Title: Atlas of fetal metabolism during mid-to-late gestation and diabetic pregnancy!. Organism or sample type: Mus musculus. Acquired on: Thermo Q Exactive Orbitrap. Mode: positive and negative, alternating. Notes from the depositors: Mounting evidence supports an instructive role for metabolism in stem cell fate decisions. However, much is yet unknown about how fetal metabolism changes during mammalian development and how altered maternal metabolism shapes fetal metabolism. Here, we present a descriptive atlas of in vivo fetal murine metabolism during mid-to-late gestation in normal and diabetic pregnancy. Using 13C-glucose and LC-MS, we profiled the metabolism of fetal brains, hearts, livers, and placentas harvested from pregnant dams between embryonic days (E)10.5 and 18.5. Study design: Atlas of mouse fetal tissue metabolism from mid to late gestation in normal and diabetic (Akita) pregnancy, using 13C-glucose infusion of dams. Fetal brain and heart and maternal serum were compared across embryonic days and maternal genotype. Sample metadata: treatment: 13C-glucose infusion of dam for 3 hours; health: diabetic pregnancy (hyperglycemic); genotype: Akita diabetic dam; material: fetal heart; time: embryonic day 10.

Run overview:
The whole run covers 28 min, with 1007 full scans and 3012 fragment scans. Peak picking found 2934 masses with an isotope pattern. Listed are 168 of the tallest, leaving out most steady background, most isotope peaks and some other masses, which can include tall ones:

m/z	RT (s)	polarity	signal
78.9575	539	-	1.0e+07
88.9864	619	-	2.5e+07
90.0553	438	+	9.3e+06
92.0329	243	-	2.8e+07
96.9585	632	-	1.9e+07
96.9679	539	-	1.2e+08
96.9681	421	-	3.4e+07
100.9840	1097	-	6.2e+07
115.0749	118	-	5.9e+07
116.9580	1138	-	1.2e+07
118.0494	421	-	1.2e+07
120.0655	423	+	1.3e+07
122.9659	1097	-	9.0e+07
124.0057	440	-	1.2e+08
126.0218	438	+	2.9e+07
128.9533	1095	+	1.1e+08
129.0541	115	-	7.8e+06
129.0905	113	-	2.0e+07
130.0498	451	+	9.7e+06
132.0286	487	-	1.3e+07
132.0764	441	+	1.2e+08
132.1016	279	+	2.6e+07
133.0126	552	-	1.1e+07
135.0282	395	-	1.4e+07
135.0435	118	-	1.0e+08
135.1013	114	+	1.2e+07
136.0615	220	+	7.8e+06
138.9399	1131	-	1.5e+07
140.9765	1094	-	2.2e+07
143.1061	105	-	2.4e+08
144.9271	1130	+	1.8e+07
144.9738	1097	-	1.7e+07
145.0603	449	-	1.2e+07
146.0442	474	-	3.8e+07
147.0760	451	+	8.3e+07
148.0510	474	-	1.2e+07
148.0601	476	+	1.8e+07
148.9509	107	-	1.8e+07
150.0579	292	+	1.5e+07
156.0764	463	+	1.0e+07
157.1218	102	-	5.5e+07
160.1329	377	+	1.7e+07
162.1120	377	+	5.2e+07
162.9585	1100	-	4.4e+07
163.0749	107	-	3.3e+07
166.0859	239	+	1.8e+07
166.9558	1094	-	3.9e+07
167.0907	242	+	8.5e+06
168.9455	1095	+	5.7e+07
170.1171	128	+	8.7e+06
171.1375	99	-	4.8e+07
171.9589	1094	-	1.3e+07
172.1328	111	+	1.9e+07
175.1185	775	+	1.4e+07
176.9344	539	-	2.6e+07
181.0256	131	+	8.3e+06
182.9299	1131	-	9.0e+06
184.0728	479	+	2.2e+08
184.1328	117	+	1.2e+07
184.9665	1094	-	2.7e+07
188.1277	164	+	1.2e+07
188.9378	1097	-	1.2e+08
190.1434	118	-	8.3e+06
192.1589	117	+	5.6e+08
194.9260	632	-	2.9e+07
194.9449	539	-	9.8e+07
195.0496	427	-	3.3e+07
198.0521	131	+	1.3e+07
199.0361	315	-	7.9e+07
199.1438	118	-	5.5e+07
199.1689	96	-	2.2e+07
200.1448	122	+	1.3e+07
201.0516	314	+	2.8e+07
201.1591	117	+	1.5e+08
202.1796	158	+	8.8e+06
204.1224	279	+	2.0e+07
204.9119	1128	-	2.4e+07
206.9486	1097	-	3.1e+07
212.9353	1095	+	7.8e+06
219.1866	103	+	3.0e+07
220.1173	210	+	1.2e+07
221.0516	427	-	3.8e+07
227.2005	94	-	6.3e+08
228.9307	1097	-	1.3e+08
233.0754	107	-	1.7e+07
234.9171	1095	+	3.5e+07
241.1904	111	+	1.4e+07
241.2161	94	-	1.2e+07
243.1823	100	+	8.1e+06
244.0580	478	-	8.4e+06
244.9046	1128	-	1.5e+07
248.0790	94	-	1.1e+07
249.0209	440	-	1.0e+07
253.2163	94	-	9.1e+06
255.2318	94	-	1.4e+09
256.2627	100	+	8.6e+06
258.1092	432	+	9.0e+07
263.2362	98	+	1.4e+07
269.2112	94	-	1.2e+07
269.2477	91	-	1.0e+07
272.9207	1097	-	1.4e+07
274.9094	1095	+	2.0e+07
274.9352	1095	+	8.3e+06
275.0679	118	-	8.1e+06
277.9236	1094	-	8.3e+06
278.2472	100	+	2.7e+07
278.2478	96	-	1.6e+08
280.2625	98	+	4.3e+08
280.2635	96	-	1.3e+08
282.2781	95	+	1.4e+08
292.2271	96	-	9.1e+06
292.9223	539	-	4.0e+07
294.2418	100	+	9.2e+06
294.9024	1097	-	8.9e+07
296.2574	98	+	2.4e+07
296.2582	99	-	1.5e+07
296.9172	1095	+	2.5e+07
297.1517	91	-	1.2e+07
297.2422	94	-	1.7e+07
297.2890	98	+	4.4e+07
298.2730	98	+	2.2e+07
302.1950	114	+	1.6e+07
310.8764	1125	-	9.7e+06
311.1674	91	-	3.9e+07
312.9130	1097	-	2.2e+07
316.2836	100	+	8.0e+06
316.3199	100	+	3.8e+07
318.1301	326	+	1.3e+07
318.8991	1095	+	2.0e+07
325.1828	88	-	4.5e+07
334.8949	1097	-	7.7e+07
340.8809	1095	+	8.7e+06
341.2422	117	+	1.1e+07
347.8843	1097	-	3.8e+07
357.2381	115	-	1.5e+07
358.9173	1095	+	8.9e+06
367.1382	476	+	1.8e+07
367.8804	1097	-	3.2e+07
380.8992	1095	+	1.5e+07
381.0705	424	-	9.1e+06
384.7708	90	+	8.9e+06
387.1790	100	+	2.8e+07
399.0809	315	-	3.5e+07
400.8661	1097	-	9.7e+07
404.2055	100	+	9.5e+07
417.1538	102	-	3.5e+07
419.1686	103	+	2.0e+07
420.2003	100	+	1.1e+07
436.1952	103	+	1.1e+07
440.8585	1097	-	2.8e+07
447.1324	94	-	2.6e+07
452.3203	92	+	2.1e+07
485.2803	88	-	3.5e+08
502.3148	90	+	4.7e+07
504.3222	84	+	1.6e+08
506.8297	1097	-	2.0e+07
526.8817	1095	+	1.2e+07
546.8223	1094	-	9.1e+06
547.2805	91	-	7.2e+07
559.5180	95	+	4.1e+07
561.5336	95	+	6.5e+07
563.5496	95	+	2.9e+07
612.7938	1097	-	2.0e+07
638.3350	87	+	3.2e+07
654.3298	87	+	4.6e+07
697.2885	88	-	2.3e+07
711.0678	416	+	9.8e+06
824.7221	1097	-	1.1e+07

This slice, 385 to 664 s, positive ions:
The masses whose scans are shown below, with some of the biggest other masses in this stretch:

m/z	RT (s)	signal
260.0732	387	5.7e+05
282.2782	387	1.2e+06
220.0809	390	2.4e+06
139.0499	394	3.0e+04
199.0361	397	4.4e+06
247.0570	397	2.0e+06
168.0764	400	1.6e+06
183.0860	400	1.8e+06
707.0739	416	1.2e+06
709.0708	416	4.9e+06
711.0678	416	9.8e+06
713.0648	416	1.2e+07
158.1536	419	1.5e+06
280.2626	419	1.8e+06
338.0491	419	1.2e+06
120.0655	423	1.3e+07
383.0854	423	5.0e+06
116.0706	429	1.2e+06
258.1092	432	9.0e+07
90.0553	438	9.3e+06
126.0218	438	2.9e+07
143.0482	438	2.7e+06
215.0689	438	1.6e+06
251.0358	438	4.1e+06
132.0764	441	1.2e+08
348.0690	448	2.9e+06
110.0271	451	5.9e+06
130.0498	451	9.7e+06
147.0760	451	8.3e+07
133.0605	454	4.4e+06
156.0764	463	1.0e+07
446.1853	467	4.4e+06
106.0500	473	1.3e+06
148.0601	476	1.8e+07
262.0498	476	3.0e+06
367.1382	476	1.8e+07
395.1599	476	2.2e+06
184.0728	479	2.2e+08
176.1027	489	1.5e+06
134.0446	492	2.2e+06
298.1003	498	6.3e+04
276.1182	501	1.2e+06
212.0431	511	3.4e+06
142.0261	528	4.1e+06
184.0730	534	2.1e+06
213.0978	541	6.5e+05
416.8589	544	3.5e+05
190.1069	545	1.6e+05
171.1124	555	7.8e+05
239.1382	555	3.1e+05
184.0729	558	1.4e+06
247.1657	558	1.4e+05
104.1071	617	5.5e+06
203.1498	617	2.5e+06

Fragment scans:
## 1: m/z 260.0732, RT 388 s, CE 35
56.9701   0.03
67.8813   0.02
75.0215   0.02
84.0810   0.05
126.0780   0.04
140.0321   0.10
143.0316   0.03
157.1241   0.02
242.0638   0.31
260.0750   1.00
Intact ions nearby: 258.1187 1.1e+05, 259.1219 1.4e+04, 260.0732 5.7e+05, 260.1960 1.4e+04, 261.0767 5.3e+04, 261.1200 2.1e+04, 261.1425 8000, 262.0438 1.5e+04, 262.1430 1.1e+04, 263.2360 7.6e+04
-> Likely formula C8H15NO7 ([M+Na]+, ion C8H15NNaO7+).
Fragment ions:
260.0750 precursor
242.0638 C8H13NNaO6+ loss of H2O
143.0316 C4H8NaO4+
140.0321 C4H7NNaO3+
84.0810 C5H10N+
Chance of each structure for C8H15NO7 [M+Na]+:
N-glycolyl-mannosamine, O=CC(NC(=O)CO)C(O)C(O)C(O)CO (6%)
O=C(CO)NC1C(O)OC(CO)C(O)C1O (5%)
O=CC(NCC(=O)O)C(O)C(O)C(O)CO (5%)
N-acetyl-glucosaminic acid, CC(=O)NC(C(=O)O)C(O)C(O)C(O)CO (4%)
not listed (80%)

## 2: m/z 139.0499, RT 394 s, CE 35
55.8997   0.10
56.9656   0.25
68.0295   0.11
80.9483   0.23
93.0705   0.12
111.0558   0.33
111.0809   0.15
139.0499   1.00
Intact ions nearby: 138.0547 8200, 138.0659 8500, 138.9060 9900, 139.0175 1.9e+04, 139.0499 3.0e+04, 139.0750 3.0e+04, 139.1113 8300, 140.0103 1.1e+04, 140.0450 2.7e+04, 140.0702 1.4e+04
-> Ion formula probably C6H7N2O2+. The spectrum may be mixed.

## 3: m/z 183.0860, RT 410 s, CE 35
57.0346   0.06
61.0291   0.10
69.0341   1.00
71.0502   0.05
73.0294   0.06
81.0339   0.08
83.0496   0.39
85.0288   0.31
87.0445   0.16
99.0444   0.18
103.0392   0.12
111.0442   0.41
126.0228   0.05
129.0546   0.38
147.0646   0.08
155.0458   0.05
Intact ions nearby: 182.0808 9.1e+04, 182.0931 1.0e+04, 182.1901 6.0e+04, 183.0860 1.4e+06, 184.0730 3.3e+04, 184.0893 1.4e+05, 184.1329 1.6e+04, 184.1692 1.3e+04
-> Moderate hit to Mannitol, C(O)(CO)C(O)C(O)C(O)CO; C6H14O6 as [M+H]+. The formula is firmer than the structure. Isomers are not excluded. Class: Organooxygen compounds.
Fragment ions:
147.0646 C6H11O4+ loss of 2 H2O
129.0546 C6H9O3+ loss of 3 H2O
111.0442 C6H7O2+
103.0392 C4H7O3+
99.0444 C5H7O2+
87.0445 C4H7O2+
85.0288 C4H5O2+
83.0496 C5H7O+
81.0339 C5H5O+
73.0294 C3H5O2+
69.0341 C4H5O+
61.0291 C2H5O2+

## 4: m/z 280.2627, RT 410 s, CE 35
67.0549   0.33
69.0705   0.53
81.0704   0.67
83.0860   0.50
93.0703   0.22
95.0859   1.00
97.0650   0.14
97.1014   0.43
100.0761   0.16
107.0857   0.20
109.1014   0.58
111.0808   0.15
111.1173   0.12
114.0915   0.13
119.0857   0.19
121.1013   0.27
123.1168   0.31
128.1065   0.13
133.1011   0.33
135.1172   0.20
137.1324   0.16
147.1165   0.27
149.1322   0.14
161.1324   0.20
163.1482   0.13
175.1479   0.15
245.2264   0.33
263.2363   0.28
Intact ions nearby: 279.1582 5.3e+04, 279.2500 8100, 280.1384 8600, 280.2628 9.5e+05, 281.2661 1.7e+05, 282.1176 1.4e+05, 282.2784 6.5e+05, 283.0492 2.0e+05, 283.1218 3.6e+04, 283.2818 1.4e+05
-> Ion formula C18H34NO+; adduct and structure open. Likely class: Fatty Acyls.
Fragment ions:
263.2363 C18H31O+ loss of NH3
245.2264 C18H29+ loss of H2O + NH3
163.1482 C12H19+
149.1322 C11H17+
147.1165 C11H15+
137.1324 C10H17+
135.1172 C10H15+
133.1011 C10H13+
128.1065 C7H14NO+
123.1168 C9H15+
121.1013 C9H13+
119.0857 C9H11+
114.0915 C6H12NO+
111.1173 C8H15+
111.0808 C7H11O+
109.1014 C8H13+
107.0857 C8H11+
100.0761 C5H10NO+
97.1014 C7H13+
97.0650 C6H9O+
95.0859 C7H11+
93.0703 C7H9+
83.0860 C6H11+
81.0704 C6H9+
69.0705 C5H9+
67.0549 C5H7+

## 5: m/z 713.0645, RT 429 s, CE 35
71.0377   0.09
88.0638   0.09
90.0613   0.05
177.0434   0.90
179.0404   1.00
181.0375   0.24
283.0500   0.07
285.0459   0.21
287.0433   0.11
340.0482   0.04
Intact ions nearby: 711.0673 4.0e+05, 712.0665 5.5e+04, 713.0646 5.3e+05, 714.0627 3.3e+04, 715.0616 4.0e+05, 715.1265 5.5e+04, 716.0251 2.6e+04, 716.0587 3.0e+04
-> Formula candidates: C18H26N4O24P+ 0.18. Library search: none.

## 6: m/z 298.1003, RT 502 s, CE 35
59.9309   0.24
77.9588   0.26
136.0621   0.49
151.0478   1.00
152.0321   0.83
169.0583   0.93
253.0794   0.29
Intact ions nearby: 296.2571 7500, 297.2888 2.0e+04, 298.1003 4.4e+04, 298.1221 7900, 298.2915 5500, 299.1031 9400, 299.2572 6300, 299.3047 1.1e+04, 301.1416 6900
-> [M+Na]+ of C10H17N3O6: gamma-Glutamylglutamine, NC(=O)CCC(NC(=O)CCC(N)C(=O)O)C(=O)O, or an isomer much like it. Likely class: Carboxylic acids and derivatives.
Fragment ions:
253.0794 C9H14N2NaO5+ loss of CH3NO
169.0583 C5H10N2NaO3+
152.0321 C5H7NNaO3+
151.0478 C5H8N2NaO2+
Chance of each structure for C10H17N3O6 [M+Na]+:
gamma-Glutamylglutamine, NC(=O)CCC(NC(=O)CCC(N)C(=O)O)C(=O)O (47%)
GEQ dipeptide, NC(CCC(=O)NC(=O)CCC(N)C(=O)O)C(=O)O (8%)
not listed (45%)

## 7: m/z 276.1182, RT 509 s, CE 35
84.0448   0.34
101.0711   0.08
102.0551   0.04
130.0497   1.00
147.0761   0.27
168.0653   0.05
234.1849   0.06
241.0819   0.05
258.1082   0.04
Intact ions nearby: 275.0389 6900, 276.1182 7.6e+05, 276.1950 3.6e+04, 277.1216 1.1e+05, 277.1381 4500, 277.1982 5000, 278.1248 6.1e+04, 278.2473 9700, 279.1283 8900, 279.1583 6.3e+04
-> Elutes with scan 6, and the two masses fit one molecule, C10H17N3O6, as [M+Na]+ there and [M+H]+ here. Putatively gamma-Glutamylglutamine (C10H17N3O6, [M+H]+): N=C(O)CCC(N=C(O)CCC(N)C(=O)O)C(=O)O Could also be Glu-Gln (NC(=O)CCC(NC(=O)C(N)CCC(=O)O)C(=O)O). Belongs to Organic acids and derivatives / Carboxylic acids and derivatives.
Fragment ions:
241.0819 C10H13N2O5+ loss of H2O + NH3
168.0653 C8H10NO3+
147.0761 C5H11N2O3+
130.0497 C5H8NO3+
102.0551 C4H8NO2+
101.0711 C4H9N2O+
84.0448 C4H6NO+

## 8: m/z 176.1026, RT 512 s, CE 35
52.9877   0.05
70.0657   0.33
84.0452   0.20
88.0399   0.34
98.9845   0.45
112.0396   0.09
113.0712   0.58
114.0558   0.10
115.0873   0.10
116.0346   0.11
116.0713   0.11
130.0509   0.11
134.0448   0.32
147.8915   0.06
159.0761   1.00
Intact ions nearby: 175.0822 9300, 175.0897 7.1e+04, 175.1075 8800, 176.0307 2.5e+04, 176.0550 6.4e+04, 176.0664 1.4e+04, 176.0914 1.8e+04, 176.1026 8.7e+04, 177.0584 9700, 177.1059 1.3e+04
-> Likely Citrulline, NC(=O)NCCCC(N)C(=O)O (C6H13N3O3, [M+H]+). Likely class: Carboxylic acids and derivatives. The spectrum may be mixed.
Fragment ions:
159.0761 C6H11N2O3+ loss of NH3
116.0713 C5H10NO2+ from *CCCC(N)C(=O)O
116.0346 C4H6NO3+ loss of C2H8N2
115.0873 C5H11N2O+ loss of CH3NO2
114.0558 C5H8NO2+ loss of CH6N2O
113.0712 C5H9N2O+ loss of CH5NO2
112.0396 C5H6NO2+
88.0399 C3H6NO2+ loss of C3H8N2O
84.0452 C4H6NO+ loss of C2H8N2O2
70.0657 C4H8N+
Chance of each structure for C6H13N3O3 [M+H]+:
Citrulline, NC(=O)NCCCC(N)C(=O)O (89%)
not listed (11%)

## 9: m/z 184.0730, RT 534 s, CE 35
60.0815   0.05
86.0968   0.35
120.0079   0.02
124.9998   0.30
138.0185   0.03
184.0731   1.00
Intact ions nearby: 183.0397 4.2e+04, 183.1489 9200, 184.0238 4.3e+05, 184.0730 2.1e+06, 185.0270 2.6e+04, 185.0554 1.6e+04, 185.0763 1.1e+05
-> Ion formula C5H15NO4P+; adduct and structure open.
Fragment ions:
184.0731 precursor
124.9998 C2H6O4P+ loss of C3H9N
86.0968 C5H12N+ loss of H3PO4
60.0815 C3H10N+

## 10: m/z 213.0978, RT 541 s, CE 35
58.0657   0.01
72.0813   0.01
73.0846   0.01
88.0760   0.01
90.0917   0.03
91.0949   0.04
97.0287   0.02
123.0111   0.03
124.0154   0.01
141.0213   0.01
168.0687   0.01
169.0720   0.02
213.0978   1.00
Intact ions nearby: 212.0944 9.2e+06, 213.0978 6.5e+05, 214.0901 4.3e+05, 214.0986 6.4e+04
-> Ion formula C7H18NO4S+; adduct and structure open. Likely class: Organic sulfonic acids and derivatives. What was isolated is the M+1 isotope of that ion.

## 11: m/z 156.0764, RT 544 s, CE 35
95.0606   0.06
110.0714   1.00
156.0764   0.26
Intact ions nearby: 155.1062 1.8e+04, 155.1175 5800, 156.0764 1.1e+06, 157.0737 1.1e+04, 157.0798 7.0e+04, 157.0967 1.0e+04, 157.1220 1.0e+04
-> histidine, NC(Cc1c[nH]cn1)C(=O)O; C6H9N3O2, [M+H]+. No standard was run. Likely class: Carboxylic acids and derivatives.
Fragment ions:
156.0764 precursor
110.0714 C5H8N3+ histidine immonium
95.0606 C5H7N2+ loss of CH3NO2
Chance of each structure for C6H9N3O2 [M+H]+:
histidine, NC(Cc1c[nH]cn1)C(=O)O (91%)
not listed (9%)

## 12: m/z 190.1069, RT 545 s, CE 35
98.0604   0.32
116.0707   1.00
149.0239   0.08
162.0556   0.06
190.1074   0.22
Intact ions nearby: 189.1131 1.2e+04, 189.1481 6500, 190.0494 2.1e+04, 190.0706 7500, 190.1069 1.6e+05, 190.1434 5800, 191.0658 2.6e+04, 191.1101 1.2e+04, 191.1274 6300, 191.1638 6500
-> Ion formula C8H16NO4+; adduct and structure open. Likely class: Carboxylic acids and derivatives.
Fragment ions:
190.1074 precursor
116.0707 C5H10NO2+ loss of C3H6O2
98.0604 C5H8NO+ loss of C3H8O3

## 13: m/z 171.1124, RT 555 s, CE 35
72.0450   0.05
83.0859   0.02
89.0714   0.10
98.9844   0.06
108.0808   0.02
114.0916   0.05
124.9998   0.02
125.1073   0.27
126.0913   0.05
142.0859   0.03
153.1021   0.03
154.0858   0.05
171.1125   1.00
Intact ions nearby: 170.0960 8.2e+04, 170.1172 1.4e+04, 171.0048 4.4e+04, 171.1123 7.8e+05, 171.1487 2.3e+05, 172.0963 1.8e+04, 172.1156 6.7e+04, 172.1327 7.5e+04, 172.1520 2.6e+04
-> Ion formula C8H15N2O2+; adduct and structure open.
Fragment ions:
171.1125 precursor
154.0858 C8H12NO2+ loss of NH3
153.1021 C8H13N2O+ loss of H2O
142.0859 C7H12NO2+ loss of CH3N
126.0913 C7H12NO+ loss of CH3NO
125.1073 C7H13N2+ loss of CH2O2
114.0916 C6H12NO+ loss of C2H3NO
108.0808 C7H10N+ loss of CH5NO2
89.0714 C3H9N2O+ loss of C5H6O
83.0859 C6H11+ loss of C2H4N2O2
72.0450 C3H6NO+ loss of C5H9NO
Chance of each structure for C8H14N2O2 [M+H]+:
1,5-diazecane-2,6-dione, O=C1CCCCNC(=O)CCN1 (10%)
not listed (90%)

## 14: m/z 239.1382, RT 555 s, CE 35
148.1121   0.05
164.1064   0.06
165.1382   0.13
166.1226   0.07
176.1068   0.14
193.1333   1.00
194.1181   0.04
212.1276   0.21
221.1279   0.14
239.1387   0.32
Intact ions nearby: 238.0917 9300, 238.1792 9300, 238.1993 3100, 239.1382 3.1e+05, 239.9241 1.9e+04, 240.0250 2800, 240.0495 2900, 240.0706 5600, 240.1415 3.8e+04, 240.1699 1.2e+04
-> Ion formula C12H19N2O3+; adduct and structure open. Likely class: Carboxylic acids and derivatives.
Fragment ions:
239.1387 precursor
221.1279 C12H17N2O2+ loss of H2O
212.1276 C11H18NO3+ loss of HCN
194.1181 C11H16NO2+ loss of CH3NO
193.1333 C11H17N2O+ loss of CH2O2
176.1068 C11H14NO+ loss of CH5NO2
166.1226 C10H16NO+ loss of C2H3NO2
165.1382 C10H17N2+ loss of C2H2O3
164.1064 C10H14NO+ loss of C2H5NO2
148.1121 C10H14N+ loss of C2H5NO3
Chance of each structure for C12H18N2O3 [M+H]+:
O=C(O)C1C2CNCC(C2)C2CCCC(=O)N21 (4%)
2-amino-6-(2-formyl-5-methylpyrrol-1-yl)hexanoic acid, Cc1ccc(C=O)n1CCCCC(N)C(=O)O (in silico) (4%)
O=C(O)C1CC2(CN1)CC1(CCCC1)NC2=O (3%)
not listed (89%)

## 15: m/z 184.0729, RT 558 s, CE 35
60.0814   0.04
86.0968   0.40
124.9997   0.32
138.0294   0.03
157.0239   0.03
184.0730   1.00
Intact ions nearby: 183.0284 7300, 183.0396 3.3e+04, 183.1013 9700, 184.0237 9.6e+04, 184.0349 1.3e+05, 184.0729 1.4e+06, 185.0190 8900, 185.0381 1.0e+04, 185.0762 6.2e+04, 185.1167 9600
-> Ion formula C5H15NO4P+; adduct and structure open.
Fragment ions:
184.0730 precursor
124.9997 C2H6O4P+ loss of C3H9N
86.0968 C5H12N+ loss of H3PO4
60.0814 C3H10N+

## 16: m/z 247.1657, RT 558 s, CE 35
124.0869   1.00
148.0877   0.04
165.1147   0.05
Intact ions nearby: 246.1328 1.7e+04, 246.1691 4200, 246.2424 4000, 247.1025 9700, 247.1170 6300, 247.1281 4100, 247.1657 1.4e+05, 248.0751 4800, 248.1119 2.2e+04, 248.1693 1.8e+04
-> Ion formula probably C12H19N6+.
Fragment ions:
148.0877 C8H10N3+ loss of C4H9N3
124.0869 C6H10N3+

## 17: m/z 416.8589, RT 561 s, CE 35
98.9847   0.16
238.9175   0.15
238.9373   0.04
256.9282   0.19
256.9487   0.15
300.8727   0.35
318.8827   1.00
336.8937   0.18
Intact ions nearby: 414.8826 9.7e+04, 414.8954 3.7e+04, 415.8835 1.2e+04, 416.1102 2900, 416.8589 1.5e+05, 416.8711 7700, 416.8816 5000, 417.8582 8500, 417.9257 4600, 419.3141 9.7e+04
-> Reads as inorganic or metal-containing ion.

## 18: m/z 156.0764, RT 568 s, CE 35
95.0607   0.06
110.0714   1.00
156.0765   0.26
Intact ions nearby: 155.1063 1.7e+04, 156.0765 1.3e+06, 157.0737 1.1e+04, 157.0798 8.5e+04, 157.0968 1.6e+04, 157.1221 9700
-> Neutral formula C6H9N3O2 ([M+H]+); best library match histidine, SMILES NC(Cc1cnc[nH]1)C(=O)O. Class: Organic acids and derivatives / Carboxylic acids and derivatives.
Fragment ions:
156.0765 precursor
110.0714 C5H8N3+ histidine immonium
95.0607 C5H7N2+ loss of CH3NO2

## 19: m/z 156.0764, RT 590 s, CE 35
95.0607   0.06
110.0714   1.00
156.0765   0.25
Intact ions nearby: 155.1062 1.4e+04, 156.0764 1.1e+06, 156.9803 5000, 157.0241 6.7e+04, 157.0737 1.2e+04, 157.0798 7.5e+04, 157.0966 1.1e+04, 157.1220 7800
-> histidine, NC(Cc1c[nH]cn1)C(=O)O; C6H9N3O2, [M+H]+. No standard was run. Likely class: Carboxylic acids and derivatives.
Fragment ions:
156.0765 precursor
110.0714 C5H8N3+ histidine immonium
95.0607 C5H7N2+ loss of CH3NO2
Chance of each structure for C6H9N3O2 [M+H]+:
histidine, NC(Cc1c[nH]cn1)C(=O)O (91%)
not listed (9%)

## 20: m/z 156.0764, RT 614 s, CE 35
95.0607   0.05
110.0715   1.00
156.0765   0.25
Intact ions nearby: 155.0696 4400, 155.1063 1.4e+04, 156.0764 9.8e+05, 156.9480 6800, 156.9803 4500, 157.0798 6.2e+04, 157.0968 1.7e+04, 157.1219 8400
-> histidine, NC(Cc1c[nH]cn1)C(=O)O; C6H9N3O2, [M+H]+. No standard was run. Likely class: Carboxylic acids and derivatives.
Fragment ions:
156.0765 precursor
110.0715 C5H8N3+ histidine immonium
95.0607 C5H7N2+ loss of CH3NO2
Chance of each structure for C6H9N3O2 [M+H]+:
histidine, NC(Cc1c[nH]cn1)C(=O)O (90%)
not listed (10%)

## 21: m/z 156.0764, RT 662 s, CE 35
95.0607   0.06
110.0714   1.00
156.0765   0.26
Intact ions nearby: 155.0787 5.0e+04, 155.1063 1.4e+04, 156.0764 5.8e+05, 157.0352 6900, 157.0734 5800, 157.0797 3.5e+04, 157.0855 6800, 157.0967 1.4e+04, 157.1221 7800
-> histidine, NC(Cc1c[nH]cn1)C(=O)O; C6H9N3O2, [M+H]+. No standard was run. Likely class: Carboxylic acids and derivatives.
Fragment ions:
156.0765 precursor
110.0714 C5H8N3+ histidine immonium
95.0607 C5H7N2+ loss of CH3NO2
Chance of each structure for C6H9N3O2 [M+H]+:
histidine, NC(Cc1c[nH]cn1)C(=O)O (91%)
not listed (9%)

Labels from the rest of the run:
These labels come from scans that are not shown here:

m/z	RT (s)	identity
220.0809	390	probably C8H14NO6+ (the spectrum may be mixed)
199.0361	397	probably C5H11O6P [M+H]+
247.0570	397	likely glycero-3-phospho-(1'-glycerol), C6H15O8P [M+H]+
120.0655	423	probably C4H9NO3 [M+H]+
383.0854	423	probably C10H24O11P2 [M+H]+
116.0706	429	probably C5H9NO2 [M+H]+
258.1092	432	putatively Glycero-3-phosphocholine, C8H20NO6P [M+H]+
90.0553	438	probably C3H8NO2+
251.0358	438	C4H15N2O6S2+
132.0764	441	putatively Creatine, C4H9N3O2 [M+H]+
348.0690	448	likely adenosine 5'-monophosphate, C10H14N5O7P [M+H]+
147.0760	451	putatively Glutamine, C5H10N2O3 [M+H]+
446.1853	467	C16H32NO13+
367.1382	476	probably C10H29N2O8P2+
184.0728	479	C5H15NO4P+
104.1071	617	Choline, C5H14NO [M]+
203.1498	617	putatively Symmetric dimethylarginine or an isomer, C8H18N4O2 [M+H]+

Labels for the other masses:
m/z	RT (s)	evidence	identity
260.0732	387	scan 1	probably C8H15NO7 [M+Na]+
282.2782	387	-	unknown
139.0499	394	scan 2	tentatively C6H7N2O2+ (the spectrum may be mixed)
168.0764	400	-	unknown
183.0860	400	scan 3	tentatively Mannitol or an isomer, C6H14O6 [M+H]+
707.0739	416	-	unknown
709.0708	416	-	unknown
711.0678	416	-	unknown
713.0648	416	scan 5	unknown
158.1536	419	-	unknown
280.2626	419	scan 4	C18H34NO+
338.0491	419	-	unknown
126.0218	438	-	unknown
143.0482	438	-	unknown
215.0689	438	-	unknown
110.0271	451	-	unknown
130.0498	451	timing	probably [M+H-NH3]+ of the molecule that gives 147.0760 (putatively Glutamine)
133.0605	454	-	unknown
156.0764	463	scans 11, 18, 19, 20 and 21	histidine, C6H9N3O2 [M+H]+
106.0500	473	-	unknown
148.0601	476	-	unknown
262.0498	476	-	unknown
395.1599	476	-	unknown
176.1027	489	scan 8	likely Citrulline, C6H13N3O3 [M+H]+ (the spectrum may be mixed)
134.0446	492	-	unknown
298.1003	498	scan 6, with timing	probably [M+Na]+ of the molecule that gives 276.1182 (putatively gamma-Glutamylglutamine or an isomer)
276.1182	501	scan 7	putatively gamma-Glutamylglutamine or an isomer, C10H17N3O6 [M+H]+
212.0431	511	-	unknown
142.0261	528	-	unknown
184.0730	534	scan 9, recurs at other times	C5H15NO4P+ (perhaps background, or a peak's tail)
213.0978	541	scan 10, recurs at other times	perhaps an isotope peak of C7H18NO4S+ (perhaps background, or a peak's tail)
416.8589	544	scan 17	probably an inorganic or metal-containing ion
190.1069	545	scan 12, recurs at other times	C8H16NO4+ (perhaps background, or a peak's tail)
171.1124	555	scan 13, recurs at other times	C8H15N2O2+ (perhaps background, or a peak's tail)
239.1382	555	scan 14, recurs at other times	C12H19N2O3+ (perhaps background, or a peak's tail)
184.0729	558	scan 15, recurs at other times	C5H15NO4P+ (perhaps background, or a peak's tail)
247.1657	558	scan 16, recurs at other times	tentatively C12H19N6+ (perhaps background, or a peak's tail)

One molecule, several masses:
- At 451 s, 2 masses probably come from one molecule, putatively Glutamine (C5H10N2O3): 147.0760 [M+H]+ and 130.0498 [M+H-NH3]+.
- At 501 s, 2 masses probably come from one molecule, putatively gamma-Glutamylglutamine or an isomer (C10H17N3O6): 276.1182 [M+H]+ and 298.1003 [M+Na]+.